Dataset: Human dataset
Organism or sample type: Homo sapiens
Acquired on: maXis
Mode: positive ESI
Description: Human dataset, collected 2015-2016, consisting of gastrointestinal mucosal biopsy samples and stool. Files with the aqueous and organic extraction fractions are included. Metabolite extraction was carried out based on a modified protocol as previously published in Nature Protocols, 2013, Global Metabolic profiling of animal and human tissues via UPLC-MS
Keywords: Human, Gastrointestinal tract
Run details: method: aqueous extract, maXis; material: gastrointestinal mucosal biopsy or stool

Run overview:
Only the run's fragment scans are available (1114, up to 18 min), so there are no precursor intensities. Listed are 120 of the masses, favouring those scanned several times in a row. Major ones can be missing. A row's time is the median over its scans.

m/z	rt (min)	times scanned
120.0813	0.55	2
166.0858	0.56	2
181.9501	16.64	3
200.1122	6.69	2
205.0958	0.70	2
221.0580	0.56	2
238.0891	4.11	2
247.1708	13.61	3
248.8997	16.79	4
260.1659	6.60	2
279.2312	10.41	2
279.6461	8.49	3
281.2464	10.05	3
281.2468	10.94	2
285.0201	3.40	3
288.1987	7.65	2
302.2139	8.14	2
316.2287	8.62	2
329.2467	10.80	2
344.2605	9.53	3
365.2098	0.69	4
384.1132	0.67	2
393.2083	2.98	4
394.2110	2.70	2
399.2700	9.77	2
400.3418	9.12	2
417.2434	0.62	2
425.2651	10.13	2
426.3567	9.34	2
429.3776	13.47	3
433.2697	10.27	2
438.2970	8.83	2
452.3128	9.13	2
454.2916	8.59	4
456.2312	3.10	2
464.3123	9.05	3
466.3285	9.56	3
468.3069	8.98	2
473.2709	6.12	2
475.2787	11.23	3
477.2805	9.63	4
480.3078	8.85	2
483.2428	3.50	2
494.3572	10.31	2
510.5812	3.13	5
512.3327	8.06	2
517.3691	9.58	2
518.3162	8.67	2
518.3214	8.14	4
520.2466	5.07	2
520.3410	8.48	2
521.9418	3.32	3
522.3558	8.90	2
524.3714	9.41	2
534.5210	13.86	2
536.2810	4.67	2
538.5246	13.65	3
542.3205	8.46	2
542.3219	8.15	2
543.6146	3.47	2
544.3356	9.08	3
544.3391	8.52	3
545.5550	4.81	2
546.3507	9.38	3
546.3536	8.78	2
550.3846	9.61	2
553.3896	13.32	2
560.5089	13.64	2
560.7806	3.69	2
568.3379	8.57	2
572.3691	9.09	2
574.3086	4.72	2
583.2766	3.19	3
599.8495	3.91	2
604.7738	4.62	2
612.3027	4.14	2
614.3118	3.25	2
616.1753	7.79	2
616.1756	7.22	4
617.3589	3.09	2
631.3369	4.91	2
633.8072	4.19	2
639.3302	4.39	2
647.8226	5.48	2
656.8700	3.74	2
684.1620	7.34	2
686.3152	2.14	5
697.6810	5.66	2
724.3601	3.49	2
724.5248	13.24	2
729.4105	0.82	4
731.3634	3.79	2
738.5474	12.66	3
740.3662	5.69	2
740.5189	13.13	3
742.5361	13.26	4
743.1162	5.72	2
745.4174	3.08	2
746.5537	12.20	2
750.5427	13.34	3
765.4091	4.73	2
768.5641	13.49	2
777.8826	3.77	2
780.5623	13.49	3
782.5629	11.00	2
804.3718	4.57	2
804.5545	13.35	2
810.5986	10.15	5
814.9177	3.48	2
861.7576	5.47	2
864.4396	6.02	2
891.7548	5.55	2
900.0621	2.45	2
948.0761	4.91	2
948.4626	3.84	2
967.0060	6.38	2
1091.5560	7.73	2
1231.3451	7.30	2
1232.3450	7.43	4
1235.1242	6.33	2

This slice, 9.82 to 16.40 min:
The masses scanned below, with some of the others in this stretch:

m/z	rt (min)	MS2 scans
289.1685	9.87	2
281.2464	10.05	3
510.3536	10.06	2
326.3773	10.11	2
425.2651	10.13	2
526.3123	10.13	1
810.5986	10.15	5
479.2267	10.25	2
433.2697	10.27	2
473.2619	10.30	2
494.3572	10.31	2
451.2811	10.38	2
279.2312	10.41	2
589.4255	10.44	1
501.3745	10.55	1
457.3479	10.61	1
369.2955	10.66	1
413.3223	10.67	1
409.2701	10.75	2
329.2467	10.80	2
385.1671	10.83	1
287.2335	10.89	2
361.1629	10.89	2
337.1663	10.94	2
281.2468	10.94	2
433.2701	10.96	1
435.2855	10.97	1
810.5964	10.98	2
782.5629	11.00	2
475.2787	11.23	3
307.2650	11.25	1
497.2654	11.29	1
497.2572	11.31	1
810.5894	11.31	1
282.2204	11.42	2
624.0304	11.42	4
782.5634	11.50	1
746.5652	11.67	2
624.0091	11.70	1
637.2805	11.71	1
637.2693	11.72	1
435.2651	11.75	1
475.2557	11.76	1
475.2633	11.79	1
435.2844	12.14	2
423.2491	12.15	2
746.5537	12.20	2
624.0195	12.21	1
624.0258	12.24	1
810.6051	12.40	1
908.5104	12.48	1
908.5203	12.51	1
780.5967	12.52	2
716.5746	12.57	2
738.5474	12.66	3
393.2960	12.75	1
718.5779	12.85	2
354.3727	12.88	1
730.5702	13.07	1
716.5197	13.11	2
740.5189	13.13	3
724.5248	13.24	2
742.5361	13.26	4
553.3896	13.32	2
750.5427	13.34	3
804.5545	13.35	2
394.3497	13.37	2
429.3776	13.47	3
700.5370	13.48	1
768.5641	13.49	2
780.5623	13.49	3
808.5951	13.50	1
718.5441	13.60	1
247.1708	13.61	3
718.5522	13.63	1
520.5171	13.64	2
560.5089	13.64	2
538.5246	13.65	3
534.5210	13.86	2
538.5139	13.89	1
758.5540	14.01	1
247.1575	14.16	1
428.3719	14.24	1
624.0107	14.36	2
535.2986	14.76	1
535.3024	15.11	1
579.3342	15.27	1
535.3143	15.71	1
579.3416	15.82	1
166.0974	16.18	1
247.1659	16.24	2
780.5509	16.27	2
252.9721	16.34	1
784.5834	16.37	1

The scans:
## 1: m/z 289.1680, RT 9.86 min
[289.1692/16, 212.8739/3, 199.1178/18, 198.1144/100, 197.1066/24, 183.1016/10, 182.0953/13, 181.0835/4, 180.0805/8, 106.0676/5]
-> [M+H]+ of C20H20N2; best candidate, uncertain: DTPD, Cc1ccccc1Nc1ccc(Nc2ccccc2C)cc1. Estimated probability 0.66.
Fragment ions:
  289.1692: C20H21N2+ precursor
  197.1066: C13H13N2+ (loss of C7H8)
  182.0953: C13H12N+ (loss of C7H9N)
  180.0805: C13H10N+ (loss of C7H11N)
Possible structures for C20H20N2 [M+H]+ (probability):
  DTPD, Cc1ccccc1Nc1ccc(Nc2ccccc2C)cc1, p=0.66
  1-N,4-N-bis(4-methylphenyl)benzene-1,4-diamine, Cc1ccc(Nc2ccc(Nc3ccc(C)cc3)cc2)cc1, p=0.08
  1-N,4-N-bis(3-methylphenyl)benzene-1,4-diamine, Cc1cccc(Nc2ccc(Nc3cccc(C)c3)cc2)c1, p=0.03
  not listed, p=0.23

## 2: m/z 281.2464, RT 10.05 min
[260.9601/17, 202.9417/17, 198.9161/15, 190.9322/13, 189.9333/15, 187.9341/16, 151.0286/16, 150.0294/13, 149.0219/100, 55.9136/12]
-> Tentative composition C18H33O2+. This scan alone may not settle the call. Much of the strong signal is not assigned to this ion.

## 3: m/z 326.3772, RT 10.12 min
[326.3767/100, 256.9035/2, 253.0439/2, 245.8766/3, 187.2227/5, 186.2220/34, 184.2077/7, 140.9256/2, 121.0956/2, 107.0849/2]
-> Tentatively Didecyl-dimethylammonium, CCCCCCCCCC[N+](C)(C)CCCCCCCCCC or a related isomer (C22H48N, [M]+). Estimated probability 0.58. Likely class: Organonitrogen compounds.
Fragment ions:
  326.3767: C22H48N+ precursor
  186.2220: C12H28N+ (loss of C10H20)
  184.2077: C12H26N+ (loss of C10H22)

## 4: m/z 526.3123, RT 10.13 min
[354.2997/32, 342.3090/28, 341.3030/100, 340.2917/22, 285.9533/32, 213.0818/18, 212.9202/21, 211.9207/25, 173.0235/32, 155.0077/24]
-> Tentatively the lipid LPS 18:0 (C24H48NO9P, [M+H]+). Estimated probability 0.58.
Fragment ions:
  354.2997: C21H40NO3+ (loss of C3H9O6P)
  341.3030: C21H41O3+ (loss of C3H8NO6P)

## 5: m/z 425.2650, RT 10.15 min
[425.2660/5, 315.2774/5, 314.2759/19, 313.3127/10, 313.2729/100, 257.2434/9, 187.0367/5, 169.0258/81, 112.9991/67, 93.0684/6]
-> Tentatively CCCCCCCCCCCCCCCC(=O)OCC(O)COP(=O)(O)OC or a related isomer (C20H41O7P, [M+H]+). Estimated probability 0.58. Likely class: Glycerophospholipids.
Fragment ions:
  425.2660: C20H42O7P+ precursor
  313.2729: C19H37O3+ (loss of CH5O4P)
  169.0258: C4H10O5P+
  112.9991: CH6O4P+
  93.0684: C7H9+

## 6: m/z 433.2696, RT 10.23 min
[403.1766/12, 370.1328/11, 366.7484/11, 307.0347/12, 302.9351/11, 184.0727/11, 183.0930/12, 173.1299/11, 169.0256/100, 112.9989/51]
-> Tentative composition C22H42O6P+. Estimated probability 0.52.
Fragment ions:
  169.0256: C4H10O5P+
  112.9989: CH6O4P+
Possible structures for C22H41O6P [M+H]+ (probability):
  CCCCCCCCC=CCCCCCCCC(=O)OCC1COP(=O)(OC)O1, p=0.15
  not listed, p=0.85

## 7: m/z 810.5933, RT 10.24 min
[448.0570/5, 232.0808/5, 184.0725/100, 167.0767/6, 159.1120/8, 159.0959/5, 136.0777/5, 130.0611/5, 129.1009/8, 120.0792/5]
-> Probably PC 38:4, C46H84NO8P, as [M+H]+. Estimated probability 0.76.
Fragment ions:
  184.0725: C5H15NO4P+

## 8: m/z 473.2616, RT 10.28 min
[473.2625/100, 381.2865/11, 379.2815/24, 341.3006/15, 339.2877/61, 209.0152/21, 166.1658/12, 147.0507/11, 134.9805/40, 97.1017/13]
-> Tentative composition C22H43NaO7P+. Estimated probability 0.72.
Fragment ions:
  473.2625: C22H43NaO7P+ precursor
  379.2815: C21H40NaO4+ (loss of CH3O3P)
  341.3006: C21H41O3+ (loss of CH2NaO4P)
  134.9805: CH5NaO4P+
  97.1017: C7H13+
Possible structures for C22H43O7P [M+Na]+ (probability):
  CCCCCCCCC=CCCCCCCCC(=O)OCC(O)COP(=O)(O)OC, p=0.34
  (2-methoxy-3-phosphonooxypropyl) (Z)-octadec-9-enoate, CCCCCCCCC=CCCCCCCCC(=O)OCC(COP(=O)(O)O)OC, p=0.22
  CCCCCCCCC=CCCCCCCCC(=O)OCC(O)COCP(=O)(O)O, p=0.10
  not listed, p=0.34

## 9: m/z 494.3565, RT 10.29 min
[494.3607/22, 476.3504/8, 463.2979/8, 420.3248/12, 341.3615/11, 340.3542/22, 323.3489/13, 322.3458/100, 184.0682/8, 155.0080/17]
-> Tentative composition C25H53NO6P+. Estimated probability 0.80.
Fragment ions:
  494.3607: C25H53NO6P+ precursor
  476.3504: C25H51NO5P+ (loss of H2O)
  420.3248: C22H47NO4P+ (loss of C3H6O2)
  340.3542: C22H46NO+ (loss of C3H7O5P)
  322.3458: C22H44N+ (loss of C3H9O6P)

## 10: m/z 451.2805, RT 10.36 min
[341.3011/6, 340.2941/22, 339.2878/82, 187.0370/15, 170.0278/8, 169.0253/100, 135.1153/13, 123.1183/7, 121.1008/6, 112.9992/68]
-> Tentatively CCCCCCCCC=CCCCCCCCC(=O)OCC(O)COP(=O)(O)OC or a related isomer (C22H43O7P, [M+H]+). Estimated probability 0.51. Likely class: Glycerophospholipids.
Fragment ions:
  341.3011: C21H41O3+ (loss of CH3O4P)
  339.2878: C21H39O3+ (loss of CH5O4P)
  169.0253: C4H10O5P+
  135.1153: C10H15+
  123.1183: C9H15+
  121.1008: C9H13+
  112.9992: CH6O4P+

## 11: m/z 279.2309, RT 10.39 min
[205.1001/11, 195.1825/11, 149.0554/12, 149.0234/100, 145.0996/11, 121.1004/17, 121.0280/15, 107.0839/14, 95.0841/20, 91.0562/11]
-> The ion is C18H31O2+. This scan alone may not settle the call. Much of the strong signal is not assigned to this ion.

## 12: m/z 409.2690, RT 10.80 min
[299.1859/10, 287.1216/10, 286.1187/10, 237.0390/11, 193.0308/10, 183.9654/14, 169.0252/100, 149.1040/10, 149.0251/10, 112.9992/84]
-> Ranked ion formulas (unconfirmed): C22H37N2O5+ 0.10. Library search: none.

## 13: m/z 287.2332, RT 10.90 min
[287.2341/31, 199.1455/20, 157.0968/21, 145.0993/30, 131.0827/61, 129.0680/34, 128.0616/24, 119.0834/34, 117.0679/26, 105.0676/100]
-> The ion is C20H31O+. Much of the strong signal is not assigned to this ion.

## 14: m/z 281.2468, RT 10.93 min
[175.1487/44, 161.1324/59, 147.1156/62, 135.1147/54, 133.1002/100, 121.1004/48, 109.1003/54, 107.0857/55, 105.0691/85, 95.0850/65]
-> The ion is C18H33O2+. This scan alone may not settle the call. Estimated probability 0.98.
Fragment ions:
  147.1156: C11H15+
  133.1002: C10H13+
  121.1004: C9H13+ (loss of C9H20O2)
  109.1003: C8H13+ (loss of C10H20O2)
  107.0857: C8H11+ (loss of C10H22O2)
  105.0691: C8H9+
  95.0850: C7H11+ (loss of C11H22O2)

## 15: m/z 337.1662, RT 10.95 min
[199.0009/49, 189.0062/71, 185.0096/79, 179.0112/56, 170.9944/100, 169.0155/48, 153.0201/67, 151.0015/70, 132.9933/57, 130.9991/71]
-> Likely metal adduct ion. This scan alone may not settle the call. Estimated probability 0.69.

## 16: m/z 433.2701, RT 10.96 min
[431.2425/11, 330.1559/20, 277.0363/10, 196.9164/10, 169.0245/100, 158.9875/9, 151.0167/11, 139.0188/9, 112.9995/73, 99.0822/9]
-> Tentative composition C22H42O6P+. Estimated probability 0.53.
Fragment ions:
  169.0245: C4H10O5P+
  112.9995: CH6O4P+
  99.0822: C6H11O+
Possible structures for C22H41O6P [M+H]+ (probability):
  CCCCCCCCC=CCCCCCCCC(=O)OCC1COP(=O)(OC)O1, p=0.07
  CCCCCCCCC=CCCCCCCCC(=O)OC1COP(=O)(O)CC1O, p=0.04
  CCCCCCCCC=CCCCCCCCC(=O)OC1CP(=O)(O)OCC1O, p=0.03
  not listed, p=0.86

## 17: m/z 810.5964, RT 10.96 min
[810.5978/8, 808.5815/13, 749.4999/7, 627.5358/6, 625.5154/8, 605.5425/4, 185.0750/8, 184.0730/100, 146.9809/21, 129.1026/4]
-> C46H85NO8P+; most likely C46H84NO8P as [M+H]+. No structure assigned. Estimated probability 0.90. Likely class: Glycerophospholipids.
Fragment ions:
  810.5978: C46H85NO8P+ precursor
  627.5358: C41H71O4+ (loss of C5H14NO4P)
  184.0730: C5H15NO4P+

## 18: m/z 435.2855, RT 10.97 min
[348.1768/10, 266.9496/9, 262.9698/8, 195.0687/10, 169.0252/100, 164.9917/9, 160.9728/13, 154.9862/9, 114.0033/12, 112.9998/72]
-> C22H44O6P+; most likely C22H43O6P as [M+H]+. No structure assigned. This scan alone may not settle the call. Estimated probability 0.88.
Fragment ions:
  169.0252: C4H10O5P+
  112.9998: CH6O4P+
Possible structures for C22H43O6P [M+H]+ (probability):
  CCCCCCCCC=CCCCCCCC=COCC(O)COP(=O)(O)OC (in silico), p=0.12
  not listed, p=0.88

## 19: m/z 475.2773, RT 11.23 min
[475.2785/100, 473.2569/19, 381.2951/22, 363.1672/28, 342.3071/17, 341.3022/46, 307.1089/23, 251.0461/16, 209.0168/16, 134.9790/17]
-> The ion is C22H45NaO7P+. This scan alone may not settle the call.

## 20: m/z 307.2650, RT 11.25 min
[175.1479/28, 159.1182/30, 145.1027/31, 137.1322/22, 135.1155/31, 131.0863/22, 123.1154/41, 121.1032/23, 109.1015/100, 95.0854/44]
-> Tentative composition C20H35O2+. Estimated probability 0.86.
Fragment ions:
  175.1479: C13H19+ (loss of C7H16O2)
  159.1182: C12H15+
  145.1027: C11H13+
  137.1322: C10H17+ (loss of C10H18O2)
  135.1155: C10H15+ (loss of C10H20O2)
  131.0863: C10H11+
  123.1154: C9H15+ (loss of C11H20O2)
  109.1015: C8H13+ (loss of C12H22O2)
  95.0854: C7H11+

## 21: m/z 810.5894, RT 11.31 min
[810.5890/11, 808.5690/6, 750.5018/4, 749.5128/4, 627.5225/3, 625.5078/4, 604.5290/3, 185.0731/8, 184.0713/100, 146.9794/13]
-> C46H85NO8P+; most likely C46H84NO8P as [M+H]+. No structure assigned. This scan alone may not settle the call. Estimated probability 0.74.
Fragment ions:
  184.0713: C5H15NO4P+

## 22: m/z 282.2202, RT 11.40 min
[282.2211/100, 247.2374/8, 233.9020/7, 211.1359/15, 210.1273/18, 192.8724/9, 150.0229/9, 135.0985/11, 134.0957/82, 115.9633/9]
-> Tentatively DBDPA, CC(C)(C)c1ccc(Nc2ccc(C(C)(C)C)cc2)cc1 or a related isomer (C20H27N, [M+H]+). Estimated probability 0.56.
Fragment ions:
  282.2211: C20H28N+ precursor
  210.1273: C15H16N+ (loss of C5H12)
  134.0957: C9H12N+ (loss of C11H16)

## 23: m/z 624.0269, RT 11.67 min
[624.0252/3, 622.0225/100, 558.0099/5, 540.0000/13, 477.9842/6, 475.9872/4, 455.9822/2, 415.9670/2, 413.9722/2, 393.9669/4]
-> Likely inorganic or metal-containing ion. This scan alone may not settle the call. Estimated probability 0.52.

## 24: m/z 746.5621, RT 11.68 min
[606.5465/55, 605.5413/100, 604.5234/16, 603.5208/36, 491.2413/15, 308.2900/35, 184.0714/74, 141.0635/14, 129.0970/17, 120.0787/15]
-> Tentative composition C41H81NO8P+. Estimated probability 0.86.
Fragment ions:
  606.5465: C38H72NO4+ (loss of C3H9O4P)
  184.0714: C5H15NO4P+

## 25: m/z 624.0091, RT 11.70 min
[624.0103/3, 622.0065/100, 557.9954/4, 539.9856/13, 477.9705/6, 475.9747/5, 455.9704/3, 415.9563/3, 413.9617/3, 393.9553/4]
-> Likely inorganic or metal-containing ion. Estimated probability 0.80.

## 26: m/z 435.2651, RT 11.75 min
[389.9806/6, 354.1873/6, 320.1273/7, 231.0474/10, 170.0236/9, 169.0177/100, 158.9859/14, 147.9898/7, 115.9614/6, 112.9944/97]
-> Ranked ion formulas (unconfirmed): C24H39N2O3S+ 0.09. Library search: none.

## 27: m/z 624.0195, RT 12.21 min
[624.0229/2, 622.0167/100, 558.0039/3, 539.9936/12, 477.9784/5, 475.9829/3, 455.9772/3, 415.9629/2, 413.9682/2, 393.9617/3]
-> Likely inorganic or metal-containing ion. Estimated probability 0.80.

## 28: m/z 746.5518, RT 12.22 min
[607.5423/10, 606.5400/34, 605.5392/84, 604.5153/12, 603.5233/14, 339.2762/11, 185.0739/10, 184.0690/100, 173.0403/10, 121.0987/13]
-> Neutral losses: C2H8NO4P to 605.5392. No formula scored well. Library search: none.

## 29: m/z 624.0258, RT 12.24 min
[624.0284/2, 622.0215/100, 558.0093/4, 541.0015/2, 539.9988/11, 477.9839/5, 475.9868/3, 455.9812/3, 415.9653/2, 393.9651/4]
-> Likely inorganic or metal-containing ion. This scan alone may not settle the call. Estimated probability 0.53.

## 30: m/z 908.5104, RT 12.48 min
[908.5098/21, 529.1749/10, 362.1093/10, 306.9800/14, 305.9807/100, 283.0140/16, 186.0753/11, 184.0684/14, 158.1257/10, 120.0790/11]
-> No formula scored well. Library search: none.

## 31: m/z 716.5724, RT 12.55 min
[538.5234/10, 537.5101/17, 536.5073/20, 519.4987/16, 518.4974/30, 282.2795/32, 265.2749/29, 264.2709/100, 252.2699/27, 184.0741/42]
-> Neutral losses: C6H12O6 to 536.5073. No formula scored well. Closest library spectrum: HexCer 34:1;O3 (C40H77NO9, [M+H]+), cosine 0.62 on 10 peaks; too weak to name it.

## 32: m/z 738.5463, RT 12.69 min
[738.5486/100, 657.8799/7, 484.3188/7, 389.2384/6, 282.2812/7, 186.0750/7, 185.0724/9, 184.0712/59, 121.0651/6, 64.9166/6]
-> Tentative composition C42H77NO7P+. This scan alone may not settle the call. Estimated probability 0.82.
Fragment ions:
  738.5486: C42H77NO7P+ precursor
  484.3188: C26H47NO5P+
  282.2812: C18H36NO+
  184.0712: C5H15NO4P+
  121.0651: C8H9O+

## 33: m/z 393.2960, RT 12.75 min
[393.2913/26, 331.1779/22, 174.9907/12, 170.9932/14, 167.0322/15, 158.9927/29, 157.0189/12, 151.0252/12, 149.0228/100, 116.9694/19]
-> Tentative composition C22H42NaO4+. This scan alone may not settle the call.

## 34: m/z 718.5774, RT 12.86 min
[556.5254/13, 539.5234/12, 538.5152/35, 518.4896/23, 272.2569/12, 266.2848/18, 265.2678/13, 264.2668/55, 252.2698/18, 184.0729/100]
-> Neutral losses: C6H10O5 to 556.5254, C6H12O6 to 538.5152. Ranked ion formulas (unconfirmed): C40H81NO7P+ 0.22. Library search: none.

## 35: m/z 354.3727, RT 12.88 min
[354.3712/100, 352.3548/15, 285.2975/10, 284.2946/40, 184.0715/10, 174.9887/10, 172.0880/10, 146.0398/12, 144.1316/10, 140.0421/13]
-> The ion is C23H48NO+. This scan alone may not settle the call.

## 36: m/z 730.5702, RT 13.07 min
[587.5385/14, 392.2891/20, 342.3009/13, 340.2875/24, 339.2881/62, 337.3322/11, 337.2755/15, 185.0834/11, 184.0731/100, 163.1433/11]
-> Tentative composition C41H81NO7P+. Estimated probability 0.76.
Fragment ions:
  587.5385: C39H71O3+
  392.2891: C20H43NO4P+
  342.3009: C20H40NO3+
  339.2881: C21H39O3+
  337.2755: C21H37O3+
  184.0731: C5H15NO4P+

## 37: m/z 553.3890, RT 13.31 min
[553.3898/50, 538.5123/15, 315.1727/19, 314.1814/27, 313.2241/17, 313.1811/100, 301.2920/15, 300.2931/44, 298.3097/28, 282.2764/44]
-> Tentative composition C30H58NaO5S+. This scan alone may not settle the call. Much of the strong signal is not assigned to this ion.

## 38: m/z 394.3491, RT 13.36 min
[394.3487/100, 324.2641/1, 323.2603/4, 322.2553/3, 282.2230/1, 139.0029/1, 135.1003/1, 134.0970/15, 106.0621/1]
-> [M+H]+ of C28H43N; best candidate, uncertain: DODPA, CC(C)(C)CC(C)(C)c1ccc(Nc2ccc(C(C)(C)CC(C)(C)C)cc2)cc1. Estimated probability 0.57.
Fragment ions:
  394.3487: C28H44N+ precursor
  322.2553: C23H32N+ (loss of C5H12)
  134.0970: C9H12N+
Possible structures for C28H43N [M+H]+ (probability):
  DODPA, CC(C)(C)CC(C)(C)c1ccc(Nc2ccc(C(C)(C)CC(C)(C)C)cc2)cc1, p=0.57
  CCCCCC(C)(C)c1ccc(Nc2ccc(C(C)(C)CCCCC)cc2)cc1, p=0.12
  CCC(C)(C)C(C)(C)c1ccc(Nc2ccc(C(C)(C)C(C)(C)CC)cc2)cc1, p=0.04
  not listed, p=0.27

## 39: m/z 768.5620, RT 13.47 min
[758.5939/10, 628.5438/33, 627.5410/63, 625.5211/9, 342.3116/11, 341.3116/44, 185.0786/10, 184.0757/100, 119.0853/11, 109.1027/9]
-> Neutral losses: C2H8NO4P to 627.5410. Low-mass fragments fit 109.1027 C8H13+. No formula scored well. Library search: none.

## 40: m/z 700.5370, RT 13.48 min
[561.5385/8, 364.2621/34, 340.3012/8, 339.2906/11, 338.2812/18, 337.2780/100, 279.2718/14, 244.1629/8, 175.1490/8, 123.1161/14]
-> No formula scored well. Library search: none.

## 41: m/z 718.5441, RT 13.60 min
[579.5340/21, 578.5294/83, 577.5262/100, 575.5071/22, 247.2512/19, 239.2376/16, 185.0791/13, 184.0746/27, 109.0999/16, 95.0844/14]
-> Tentative composition C39H77NO8P+. Estimated probability 0.88. Likely class: Glycerophospholipids. This scan alone may not settle the call.
Fragment ions:
  578.5294: C33H73NO4P+ (loss of C6H4O4)
  577.5262: C34H74O4P+ (loss of C5H3NO4)
  575.5071: C37H67O4+
  239.2376: C16H31O+
  109.0999: C8H13+
  95.0844: C7H11+

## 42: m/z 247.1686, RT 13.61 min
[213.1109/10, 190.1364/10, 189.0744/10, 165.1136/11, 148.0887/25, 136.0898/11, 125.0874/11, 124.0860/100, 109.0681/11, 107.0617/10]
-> Tentative composition C16H23O2+. Much of the strong signal is not assigned to this ion.

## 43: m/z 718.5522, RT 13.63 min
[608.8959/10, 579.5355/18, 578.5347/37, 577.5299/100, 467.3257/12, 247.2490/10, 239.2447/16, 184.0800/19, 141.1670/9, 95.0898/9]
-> Neutral losses: C2H8NO4P to 577.5299. No formula scored well. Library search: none.

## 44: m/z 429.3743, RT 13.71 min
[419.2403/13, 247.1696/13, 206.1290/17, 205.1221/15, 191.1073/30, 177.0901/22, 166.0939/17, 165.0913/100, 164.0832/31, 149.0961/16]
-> Tentative composition C29H49O2+. Estimated probability 0.54.
Fragment ions:
  247.1696: C16H23O2+ (loss of C13H26)
  205.1221: C13H17O2+
  191.1073: C12H15O2+
  177.0901: C11H13O2+
  165.0913: C10H13O2+
  149.0961: C10H13O+

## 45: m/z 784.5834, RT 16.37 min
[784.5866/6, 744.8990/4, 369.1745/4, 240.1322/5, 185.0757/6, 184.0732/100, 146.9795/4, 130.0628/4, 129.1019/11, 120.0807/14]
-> Probably PC 36:3, C44H82NO8P, as [M+H]+. Estimated probability 0.76.

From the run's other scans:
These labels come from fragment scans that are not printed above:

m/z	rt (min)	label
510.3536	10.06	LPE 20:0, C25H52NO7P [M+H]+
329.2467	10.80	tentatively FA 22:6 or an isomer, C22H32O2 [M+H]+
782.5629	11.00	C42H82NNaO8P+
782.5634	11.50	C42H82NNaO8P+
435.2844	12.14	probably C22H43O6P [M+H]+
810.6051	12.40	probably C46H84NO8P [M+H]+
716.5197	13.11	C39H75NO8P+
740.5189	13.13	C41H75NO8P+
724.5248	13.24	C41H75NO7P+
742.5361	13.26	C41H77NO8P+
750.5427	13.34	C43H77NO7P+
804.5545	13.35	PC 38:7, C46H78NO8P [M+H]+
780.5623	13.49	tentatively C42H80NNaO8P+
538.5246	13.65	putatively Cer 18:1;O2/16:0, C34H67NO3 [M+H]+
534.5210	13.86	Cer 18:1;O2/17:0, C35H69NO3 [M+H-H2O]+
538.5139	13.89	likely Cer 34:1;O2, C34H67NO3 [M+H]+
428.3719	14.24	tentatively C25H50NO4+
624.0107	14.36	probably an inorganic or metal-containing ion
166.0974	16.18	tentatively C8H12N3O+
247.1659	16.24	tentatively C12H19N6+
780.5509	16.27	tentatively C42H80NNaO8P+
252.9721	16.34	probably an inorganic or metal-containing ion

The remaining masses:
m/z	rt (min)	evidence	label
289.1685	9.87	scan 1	tentatively DTPD, C20H20N2 [M+H]+, usually a lab contaminant
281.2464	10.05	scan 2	tentatively C18H33O2+ (the spectrum may be mixed)
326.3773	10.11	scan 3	tentatively Didecyl-dimethylammonium or an isomer, C22H48N [M]+, usually a lab contaminant
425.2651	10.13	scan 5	tentatively CCCCCCCCCCCCCCCC(=O)OCC(O)COP(=O)(O)OC or an isomer, C20H41O7P [M+H]+
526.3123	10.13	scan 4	tentatively LPS 18:0, C24H48NO9P [M+H]+
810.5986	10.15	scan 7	likely PC 38:4, C46H84NO8P [M+H]+
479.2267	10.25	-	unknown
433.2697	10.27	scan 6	tentatively C22H42O6P+
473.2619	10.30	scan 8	tentatively C22H43NaO7P+
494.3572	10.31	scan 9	tentatively C25H53NO6P+
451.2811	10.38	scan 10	tentatively CCCCCCCCC=CCCCCCCCC(=O)OCC(O)COP(=O)(O)OC or an isomer, C22H43O7P [M+H]+
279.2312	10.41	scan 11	probably C18H31O2+ (the spectrum may be mixed)
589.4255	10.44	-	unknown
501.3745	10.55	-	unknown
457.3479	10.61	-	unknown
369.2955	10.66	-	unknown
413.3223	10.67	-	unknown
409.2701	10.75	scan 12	unknown
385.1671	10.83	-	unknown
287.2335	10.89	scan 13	probably C20H31O+ (the spectrum may be mixed)
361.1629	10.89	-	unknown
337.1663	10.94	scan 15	probably a metal adduct ion
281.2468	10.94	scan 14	probably C18H33O2+
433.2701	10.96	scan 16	tentatively C22H42O6P+
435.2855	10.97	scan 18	probably C22H43O6P [M+H]+
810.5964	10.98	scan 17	probably C46H84NO8P [M+H]+
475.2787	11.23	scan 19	probably C22H45NaO7P+
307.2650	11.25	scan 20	tentatively C20H35O2+
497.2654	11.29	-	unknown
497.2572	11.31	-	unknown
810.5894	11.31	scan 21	probably C46H84NO8P [M+H]+
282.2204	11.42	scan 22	tentatively DBDPA or an isomer, C20H27N [M+H]+, usually a lab contaminant
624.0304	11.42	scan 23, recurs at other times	probably an inorganic or metal-containing ion (perhaps background, or a peak's tail)
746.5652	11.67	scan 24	tentatively C41H81NO8P+
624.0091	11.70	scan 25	probably an inorganic or metal-containing ion
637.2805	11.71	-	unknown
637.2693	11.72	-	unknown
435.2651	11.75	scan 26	unknown
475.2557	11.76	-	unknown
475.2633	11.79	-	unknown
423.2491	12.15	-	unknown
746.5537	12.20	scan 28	unknown
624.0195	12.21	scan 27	probably an inorganic or metal-containing ion
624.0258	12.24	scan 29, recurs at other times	probably an inorganic or metal-containing ion (perhaps background, or a peak's tail)
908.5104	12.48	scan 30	unknown
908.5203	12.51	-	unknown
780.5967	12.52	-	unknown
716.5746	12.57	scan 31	unknown
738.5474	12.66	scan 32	tentatively C42H77NO7P+
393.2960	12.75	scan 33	tentatively C22H42NaO4+
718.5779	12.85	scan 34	unknown
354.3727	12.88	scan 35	probably C23H48NO+
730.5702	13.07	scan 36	tentatively C41H81NO7P+
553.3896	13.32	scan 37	tentatively C30H58NaO5S+ (the spectrum may be mixed)
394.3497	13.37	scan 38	tentatively DODPA, C28H43N [M+H]+, usually a lab contaminant
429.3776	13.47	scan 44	tentatively C29H49O2+
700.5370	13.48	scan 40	unknown
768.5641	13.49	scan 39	unknown
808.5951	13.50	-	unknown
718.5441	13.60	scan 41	tentatively C39H77NO8P+
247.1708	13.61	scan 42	tentatively C16H23O2+ (the spectrum may be mixed)
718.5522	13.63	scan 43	unknown
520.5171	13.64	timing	probably [M+H-H2O]+ of the molecule that gives 538.5246 (putatively Cer 18:1;O2/16:0)
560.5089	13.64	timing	probably [M+Na]+ of the molecule that gives 538.5246 (putatively Cer 18:1;O2/16:0)
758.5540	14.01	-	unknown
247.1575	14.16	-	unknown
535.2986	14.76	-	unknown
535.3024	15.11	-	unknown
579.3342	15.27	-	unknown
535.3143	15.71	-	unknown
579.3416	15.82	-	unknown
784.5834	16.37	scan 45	likely PC 36:3, C44H82NO8P [M+H]+

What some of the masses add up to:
- At 13.65 min, 3 masses probably come from one molecule, putatively Cer 18:1;O2/16:0 (C34H67NO3): 538.5246 [M+H]+, 560.5089 [M+Na]+ and 520.5171 [M+H-H2O]+.